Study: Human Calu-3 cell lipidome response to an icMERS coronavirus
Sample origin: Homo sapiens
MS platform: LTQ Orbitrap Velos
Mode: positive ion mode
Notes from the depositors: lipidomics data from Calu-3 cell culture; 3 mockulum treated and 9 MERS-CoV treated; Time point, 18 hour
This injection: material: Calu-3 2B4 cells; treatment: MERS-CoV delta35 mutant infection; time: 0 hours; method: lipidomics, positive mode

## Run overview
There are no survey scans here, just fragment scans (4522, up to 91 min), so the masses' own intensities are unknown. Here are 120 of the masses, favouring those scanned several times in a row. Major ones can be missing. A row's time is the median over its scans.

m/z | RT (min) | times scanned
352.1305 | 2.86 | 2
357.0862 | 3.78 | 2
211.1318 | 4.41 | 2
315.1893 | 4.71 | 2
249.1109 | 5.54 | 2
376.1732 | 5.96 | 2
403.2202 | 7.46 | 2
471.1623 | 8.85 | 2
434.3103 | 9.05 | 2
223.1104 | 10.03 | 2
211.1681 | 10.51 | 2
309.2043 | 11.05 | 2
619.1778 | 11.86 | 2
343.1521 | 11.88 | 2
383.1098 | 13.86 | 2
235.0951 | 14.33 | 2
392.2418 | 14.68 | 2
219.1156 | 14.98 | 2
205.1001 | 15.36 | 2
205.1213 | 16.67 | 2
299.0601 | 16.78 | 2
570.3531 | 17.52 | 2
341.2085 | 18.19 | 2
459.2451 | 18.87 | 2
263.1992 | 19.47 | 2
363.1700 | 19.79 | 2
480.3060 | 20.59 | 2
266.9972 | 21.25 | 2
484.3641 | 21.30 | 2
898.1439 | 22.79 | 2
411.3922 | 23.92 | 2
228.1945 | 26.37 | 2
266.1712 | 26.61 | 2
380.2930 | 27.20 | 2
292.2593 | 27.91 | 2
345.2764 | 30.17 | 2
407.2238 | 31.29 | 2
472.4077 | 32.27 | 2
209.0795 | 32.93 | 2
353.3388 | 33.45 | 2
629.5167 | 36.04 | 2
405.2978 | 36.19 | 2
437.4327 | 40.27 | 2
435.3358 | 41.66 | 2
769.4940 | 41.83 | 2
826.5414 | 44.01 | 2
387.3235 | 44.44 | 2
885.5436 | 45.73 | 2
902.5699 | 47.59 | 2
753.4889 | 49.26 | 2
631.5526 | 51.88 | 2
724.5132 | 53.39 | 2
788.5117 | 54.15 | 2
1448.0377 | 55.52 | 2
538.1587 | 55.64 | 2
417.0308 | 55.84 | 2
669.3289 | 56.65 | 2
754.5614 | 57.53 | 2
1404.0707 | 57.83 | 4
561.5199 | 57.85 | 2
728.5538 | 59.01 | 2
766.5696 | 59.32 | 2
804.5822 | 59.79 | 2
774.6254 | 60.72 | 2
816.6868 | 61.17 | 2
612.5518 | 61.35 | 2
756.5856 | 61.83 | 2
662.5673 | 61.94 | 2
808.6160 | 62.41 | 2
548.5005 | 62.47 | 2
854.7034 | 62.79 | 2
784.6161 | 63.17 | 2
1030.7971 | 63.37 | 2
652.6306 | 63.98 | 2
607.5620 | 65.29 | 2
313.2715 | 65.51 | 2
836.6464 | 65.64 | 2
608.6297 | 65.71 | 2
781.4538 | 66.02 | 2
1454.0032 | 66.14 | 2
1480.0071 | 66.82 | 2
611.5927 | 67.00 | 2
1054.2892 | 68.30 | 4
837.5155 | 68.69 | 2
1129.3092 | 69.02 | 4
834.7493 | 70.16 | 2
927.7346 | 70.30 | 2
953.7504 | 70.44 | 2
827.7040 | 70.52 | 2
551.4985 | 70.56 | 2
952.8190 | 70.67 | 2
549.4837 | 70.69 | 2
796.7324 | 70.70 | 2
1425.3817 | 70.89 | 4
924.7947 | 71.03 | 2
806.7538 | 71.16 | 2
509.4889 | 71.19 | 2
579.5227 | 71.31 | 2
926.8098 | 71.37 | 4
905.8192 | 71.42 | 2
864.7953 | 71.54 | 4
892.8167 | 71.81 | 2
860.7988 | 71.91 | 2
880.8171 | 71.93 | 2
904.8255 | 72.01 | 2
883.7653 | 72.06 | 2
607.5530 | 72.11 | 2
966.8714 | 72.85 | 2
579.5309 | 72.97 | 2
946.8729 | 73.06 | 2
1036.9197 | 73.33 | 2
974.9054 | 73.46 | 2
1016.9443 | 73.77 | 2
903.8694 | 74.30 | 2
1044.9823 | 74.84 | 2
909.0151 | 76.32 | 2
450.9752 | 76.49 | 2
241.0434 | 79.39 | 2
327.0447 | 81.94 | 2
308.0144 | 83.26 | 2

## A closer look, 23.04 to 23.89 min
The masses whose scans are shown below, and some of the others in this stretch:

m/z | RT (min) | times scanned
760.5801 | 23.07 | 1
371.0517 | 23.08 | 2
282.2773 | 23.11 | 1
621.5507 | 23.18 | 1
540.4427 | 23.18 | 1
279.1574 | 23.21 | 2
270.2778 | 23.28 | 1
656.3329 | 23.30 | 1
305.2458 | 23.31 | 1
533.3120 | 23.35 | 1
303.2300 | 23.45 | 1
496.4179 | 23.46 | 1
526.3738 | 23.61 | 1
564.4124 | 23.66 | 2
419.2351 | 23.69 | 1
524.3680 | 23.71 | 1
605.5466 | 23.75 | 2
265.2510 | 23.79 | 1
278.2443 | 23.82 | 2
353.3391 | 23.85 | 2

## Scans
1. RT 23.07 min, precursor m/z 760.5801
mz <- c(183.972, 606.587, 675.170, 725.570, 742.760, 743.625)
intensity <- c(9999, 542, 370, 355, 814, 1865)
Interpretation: Ion formula probably C42H83NO8P+. Much of the strong signal is not assigned to this ion.

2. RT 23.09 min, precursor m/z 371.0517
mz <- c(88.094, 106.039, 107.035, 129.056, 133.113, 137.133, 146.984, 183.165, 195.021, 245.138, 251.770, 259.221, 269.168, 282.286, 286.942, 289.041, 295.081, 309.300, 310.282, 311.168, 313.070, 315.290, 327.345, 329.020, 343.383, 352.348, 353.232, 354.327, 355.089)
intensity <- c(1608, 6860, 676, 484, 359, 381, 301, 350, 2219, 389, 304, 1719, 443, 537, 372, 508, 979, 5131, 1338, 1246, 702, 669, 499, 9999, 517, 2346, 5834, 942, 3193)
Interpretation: Reads as metal adduct ion. This scan alone may not settle the call.

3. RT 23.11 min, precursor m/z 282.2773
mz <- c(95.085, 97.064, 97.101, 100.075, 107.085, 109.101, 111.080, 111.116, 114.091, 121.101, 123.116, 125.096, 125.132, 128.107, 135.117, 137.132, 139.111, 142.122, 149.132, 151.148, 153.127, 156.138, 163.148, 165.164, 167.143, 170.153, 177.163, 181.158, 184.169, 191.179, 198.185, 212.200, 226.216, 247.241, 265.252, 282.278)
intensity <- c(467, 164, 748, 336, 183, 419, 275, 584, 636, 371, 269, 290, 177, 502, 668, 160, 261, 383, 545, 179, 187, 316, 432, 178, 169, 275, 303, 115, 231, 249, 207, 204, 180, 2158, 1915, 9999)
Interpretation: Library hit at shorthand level: FA 18:1 amide | C18H35NO | [M+H]+. (fatty acid amide).
Peak assignments: m/z 282.278 C18H36NO+ (precursor); m/z 265.252 C18H33O+; m/z 247.241 C18H31+; m/z 226.216 C14H28NO+; m/z 212.200 C13H26NO+; m/z 198.185 C12H24NO+; m/z 184.169 C11H22NO+; m/z 181.158 C12H21O+; m/z 170.153 C10H20NO+; m/z 167.143 C11H19O+; m/z 165.164 C12H21+; m/z 156.138 C9H18NO+; m/z 153.127 C10H17O+; m/z 151.148 C11H19+; m/z 149.132 C11H17+; m/z 142.122 C8H16NO+; m/z 139.111 C9H15O+; m/z 137.132 C10H17+; m/z 135.117 C10H15+; m/z 128.107 C7H14NO+; m/z 125.132 C9H17+; m/z 125.096 C8H13O+; m/z 123.116 C9H15+; m/z 121.101 C9H13+; m/z 114.091 C6H12NO+; m/z 111.116 C8H15+; m/z 111.080 C7H11O+; m/z 109.101 C8H13+; m/z 107.085 C8H11+; m/z 100.075 C5H10NO+; m/z 97.101 C7H13+; m/z 97.064 C6H9O+; m/z 95.085 C7H11+

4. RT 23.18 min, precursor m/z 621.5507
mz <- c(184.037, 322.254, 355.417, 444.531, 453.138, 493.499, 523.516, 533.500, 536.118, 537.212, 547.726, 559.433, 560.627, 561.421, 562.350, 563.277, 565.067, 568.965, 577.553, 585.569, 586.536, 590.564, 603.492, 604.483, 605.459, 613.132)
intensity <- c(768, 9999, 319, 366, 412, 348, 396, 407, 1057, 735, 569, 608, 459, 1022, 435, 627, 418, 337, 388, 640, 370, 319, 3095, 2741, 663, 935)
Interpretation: Ion formula probably C36H74N2NaO4+. This ion alone may not settle the call.

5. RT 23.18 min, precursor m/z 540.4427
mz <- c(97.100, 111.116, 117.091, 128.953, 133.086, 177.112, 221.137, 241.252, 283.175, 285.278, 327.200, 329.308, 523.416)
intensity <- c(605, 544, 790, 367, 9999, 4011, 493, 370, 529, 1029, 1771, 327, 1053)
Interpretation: [M+NH4]+ of C28H58O8; a weak lead is CCCCCCCCCCCCCCOCCOCCOCCOCCOCCOCCOCCO or something close to it. Class: Organooxygen compounds.
Peak assignments: m/z 327.200 C14H31O8+; m/z 285.278 C18H37O2+; m/z 283.175 C12H27O7+; m/z 117.091 C6H13O2+; m/z 111.116 C8H15+; m/z 97.100 C7H13+

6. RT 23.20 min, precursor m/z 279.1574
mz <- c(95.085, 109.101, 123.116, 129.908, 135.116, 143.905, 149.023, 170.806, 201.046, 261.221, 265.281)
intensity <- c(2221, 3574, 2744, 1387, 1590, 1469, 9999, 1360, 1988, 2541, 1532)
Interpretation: Ion C16H23O4+, likely [M+H]+ of C16H22O4; structure open.
Peak assignments: m/z 149.023 C8H5O3+; m/z 135.116 C10H15+; m/z 123.116 C9H15+; m/z 109.101 C8H13+; m/z 95.085 C7H11+

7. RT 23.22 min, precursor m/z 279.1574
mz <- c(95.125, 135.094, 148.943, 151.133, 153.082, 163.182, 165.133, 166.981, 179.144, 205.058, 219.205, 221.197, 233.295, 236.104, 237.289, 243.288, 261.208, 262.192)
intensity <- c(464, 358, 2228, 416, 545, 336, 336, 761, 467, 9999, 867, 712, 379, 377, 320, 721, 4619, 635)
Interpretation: Ion formula C16H23O4+; adduct and structure open. This scan alone may not settle the call. Much of the strong signal is not assigned to this ion.

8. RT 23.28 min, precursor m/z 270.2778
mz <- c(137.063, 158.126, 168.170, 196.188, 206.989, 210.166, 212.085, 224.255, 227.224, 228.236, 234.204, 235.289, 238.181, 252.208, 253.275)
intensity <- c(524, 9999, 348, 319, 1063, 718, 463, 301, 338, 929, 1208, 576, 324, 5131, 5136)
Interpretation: Ion formula probably C17H36NO+. This scan alone may not settle the call. Much of the strong signal is not assigned to this ion.

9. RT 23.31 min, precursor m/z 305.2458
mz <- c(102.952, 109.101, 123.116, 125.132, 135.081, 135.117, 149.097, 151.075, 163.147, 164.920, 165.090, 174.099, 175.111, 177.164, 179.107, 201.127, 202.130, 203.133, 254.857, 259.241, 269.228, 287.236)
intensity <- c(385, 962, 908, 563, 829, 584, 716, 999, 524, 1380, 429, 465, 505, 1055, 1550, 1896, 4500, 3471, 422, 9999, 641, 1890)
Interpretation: Neutral losses: H2O to 287.236, CH2O2 to 259.241. Fragments with one fitting formula: 163.147 C12H19+, 135.117 C10H15+, 125.132 C9H17+, 123.116 C9H15+, 109.101 C8H13+.

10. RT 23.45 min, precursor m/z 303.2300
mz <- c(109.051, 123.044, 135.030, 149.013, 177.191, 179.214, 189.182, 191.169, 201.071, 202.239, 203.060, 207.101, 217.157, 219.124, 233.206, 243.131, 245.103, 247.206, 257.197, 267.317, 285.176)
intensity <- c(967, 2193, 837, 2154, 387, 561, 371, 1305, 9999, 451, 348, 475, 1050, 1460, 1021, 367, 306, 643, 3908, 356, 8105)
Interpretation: Ion formula probably C20H31O2+. Much of the strong signal is not assigned to this ion.

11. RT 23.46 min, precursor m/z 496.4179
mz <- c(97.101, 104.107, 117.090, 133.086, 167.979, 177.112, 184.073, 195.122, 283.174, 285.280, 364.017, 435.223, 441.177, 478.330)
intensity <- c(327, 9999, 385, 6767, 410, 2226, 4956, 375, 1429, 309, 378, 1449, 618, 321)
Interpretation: Fragments with one fitting formula: 133.086 C6H13O3+, 104.107 C5H14NO+.

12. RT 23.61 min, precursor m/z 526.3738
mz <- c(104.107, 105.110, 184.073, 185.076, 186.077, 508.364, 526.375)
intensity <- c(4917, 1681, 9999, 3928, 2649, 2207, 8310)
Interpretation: Ion formula C26H55NO7P+; adduct and structure open. What was isolated is the M+2 isotope of that ion.

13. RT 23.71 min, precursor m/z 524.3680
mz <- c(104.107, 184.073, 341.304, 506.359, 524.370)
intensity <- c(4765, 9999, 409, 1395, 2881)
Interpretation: LPC 18:0, C26H54NO7P, [M+H]+; lysophosphatidylcholine by its class-specific fragments. Branching and the place of the chain on the backbone are not determined.
Peak assignments: m/z 524.370 C26H55NO7P+ (precursor); m/z 506.359 C26H53NO6P+; m/z 341.304 C21H41O3+; m/z 184.073 C5H15NO4P+; m/z 104.107 C5H14NO+

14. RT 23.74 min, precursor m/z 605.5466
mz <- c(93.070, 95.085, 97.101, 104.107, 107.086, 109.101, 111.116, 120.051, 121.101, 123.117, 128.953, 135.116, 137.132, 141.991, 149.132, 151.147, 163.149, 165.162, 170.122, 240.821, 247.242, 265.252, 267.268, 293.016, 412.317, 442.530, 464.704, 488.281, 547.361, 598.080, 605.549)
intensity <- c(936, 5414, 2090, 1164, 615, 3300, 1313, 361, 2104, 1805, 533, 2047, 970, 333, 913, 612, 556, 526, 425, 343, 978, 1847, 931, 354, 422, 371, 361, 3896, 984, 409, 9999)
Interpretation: Ion C39H73O4+, likely [M+H-H2O]+ of C39H74O5; structure open. Class: Glycerolipids.
Peak assignments: m/z 605.549 C39H73O4+ (precursor); m/z 267.268 C18H35O+; m/z 265.252 C18H33O+; m/z 247.242 C18H31+; m/z 151.147 C11H19+; m/z 149.132 C11H17+; m/z 137.132 C10H17+; m/z 135.116 C10H15+; m/z 123.117 C9H15+; m/z 121.101 C9H13+; m/z 111.116 C8H15+; m/z 109.101 C8H13+; m/z 107.086 C8H11+; m/z 97.101 C7H13+; m/z 95.085 C7H11+; m/z 93.070 C7H9+

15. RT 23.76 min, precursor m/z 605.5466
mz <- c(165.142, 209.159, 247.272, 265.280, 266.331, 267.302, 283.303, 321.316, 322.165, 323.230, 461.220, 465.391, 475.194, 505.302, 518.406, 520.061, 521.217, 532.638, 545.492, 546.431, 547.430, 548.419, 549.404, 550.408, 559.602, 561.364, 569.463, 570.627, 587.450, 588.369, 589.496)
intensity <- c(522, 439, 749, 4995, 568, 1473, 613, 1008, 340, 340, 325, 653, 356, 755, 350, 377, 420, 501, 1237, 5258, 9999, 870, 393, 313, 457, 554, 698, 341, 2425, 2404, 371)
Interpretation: Ion formula C39H73O4+; adduct and structure open. This scan alone may not settle the call. Much of the strong signal is not assigned to this ion.

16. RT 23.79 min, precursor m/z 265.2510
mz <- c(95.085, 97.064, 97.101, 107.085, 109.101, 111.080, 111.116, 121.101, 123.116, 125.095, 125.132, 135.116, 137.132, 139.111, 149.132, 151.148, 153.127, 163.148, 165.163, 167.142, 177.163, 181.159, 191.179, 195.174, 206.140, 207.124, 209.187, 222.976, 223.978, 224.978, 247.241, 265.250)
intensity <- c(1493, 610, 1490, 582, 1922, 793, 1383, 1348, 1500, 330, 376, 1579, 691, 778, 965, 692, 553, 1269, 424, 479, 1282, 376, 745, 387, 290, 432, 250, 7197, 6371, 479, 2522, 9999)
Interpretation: Ion formula C18H33O+; adduct and structure open. Class: Fatty Acyls.
Peak assignments: m/z 265.250 C18H33O+ (precursor); m/z 247.241 C18H31+; m/z 195.174 C13H23O+; m/z 191.179 C14H23+; m/z 181.159 C12H21O+; m/z 177.163 C13H21+; m/z 167.142 C11H19O+; m/z 165.163 C12H21+; m/z 163.148 C12H19+; m/z 153.127 C10H17O+; m/z 151.148 C11H19+; m/z 149.132 C11H17+; m/z 139.111 C9H15O+; m/z 137.132 C10H17+; m/z 135.116 C10H15+; m/z 125.132 C9H17+; m/z 125.095 C8H13O+; m/z 123.116 C9H15+; m/z 121.101 C9H13+; m/z 111.116 C8H15+; m/z 111.080 C7H11O+; m/z 109.101 C8H13+; m/z 107.085 C8H11+; m/z 97.101 C7H13+; m/z 97.064 C6H9O+; m/z 95.085 C7H11+

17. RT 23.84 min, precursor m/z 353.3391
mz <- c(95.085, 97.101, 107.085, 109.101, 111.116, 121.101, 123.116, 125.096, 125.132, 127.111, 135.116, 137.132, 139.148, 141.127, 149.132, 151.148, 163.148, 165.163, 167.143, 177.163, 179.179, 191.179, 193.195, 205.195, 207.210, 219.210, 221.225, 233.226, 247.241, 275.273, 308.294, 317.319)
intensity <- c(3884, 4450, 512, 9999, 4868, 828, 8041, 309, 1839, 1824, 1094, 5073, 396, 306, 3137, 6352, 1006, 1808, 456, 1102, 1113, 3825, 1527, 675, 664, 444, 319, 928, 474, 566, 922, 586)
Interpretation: Ion C23H45O2+, likely [M+H]+ of C23H44O2; structure open.
Peak assignments: m/z 317.319 C23H41+; m/z 275.273 C20H35+; m/z 207.210 C15H27+; m/z 193.195 C14H25+; m/z 191.179 C14H23+; m/z 179.179 C13H23+; m/z 177.163 C13H21+; m/z 167.143 C11H19O+; m/z 165.163 C12H21+; m/z 163.148 C12H19+; m/z 151.148 C11H19+; m/z 149.132 C11H17+; m/z 137.132 C10H17+; m/z 135.116 C10H15+; m/z 127.111 C8H15O+; m/z 125.132 C9H17+; m/z 123.116 C9H15+; m/z 121.101 C9H13+; m/z 111.116 C8H15+; m/z 109.101 C8H13+; m/z 107.085 C8H11+; m/z 97.101 C7H13+; m/z 95.085 C7H11+

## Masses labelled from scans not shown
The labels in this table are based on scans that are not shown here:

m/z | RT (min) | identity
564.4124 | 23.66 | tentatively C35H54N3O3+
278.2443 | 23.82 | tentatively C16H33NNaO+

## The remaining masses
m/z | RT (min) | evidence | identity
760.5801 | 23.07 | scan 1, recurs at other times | tentatively C42H83NO8P+ (the spectrum may be mixed) (perhaps background, or a peak's tail)
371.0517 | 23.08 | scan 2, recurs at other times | probably a metal adduct ion (perhaps background, or a peak's tail)
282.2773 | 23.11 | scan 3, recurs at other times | putatively FA 18:1 amide, C18H35NO [M+H]+, usually a lab contaminant (perhaps background, or a peak's tail)
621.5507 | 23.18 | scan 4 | tentatively C36H74N2NaO4+
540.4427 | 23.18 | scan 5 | tentatively CCCCCCCCCCCCCCOCCOCCOCCOCCOCCOCCOCCO or an isomer, C28H58O8 [M+NH4]+, usually a lab contaminant
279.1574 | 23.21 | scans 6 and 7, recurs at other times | probably C16H22O4 [M+H]+ (perhaps background, or a peak's tail)
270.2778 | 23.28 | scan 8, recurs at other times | tentatively C17H36NO+ (the spectrum may be mixed) (perhaps background, or a peak's tail)
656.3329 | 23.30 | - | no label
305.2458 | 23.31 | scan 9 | no label
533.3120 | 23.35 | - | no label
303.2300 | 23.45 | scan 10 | tentatively C20H31O2+ (the spectrum may be mixed)
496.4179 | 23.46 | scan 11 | no label
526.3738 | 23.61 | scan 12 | perhaps an isotope peak of C26H55NO7P+
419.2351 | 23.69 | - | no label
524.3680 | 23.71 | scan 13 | LPC 18:0, C26H54NO7P [M+H]+
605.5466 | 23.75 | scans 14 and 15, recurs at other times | probably C39H74O5 [M+H-H2O]+ (perhaps background, or a peak's tail)
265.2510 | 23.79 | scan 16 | C18H33O+
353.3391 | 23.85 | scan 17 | probably C23H44O2 [M+H]+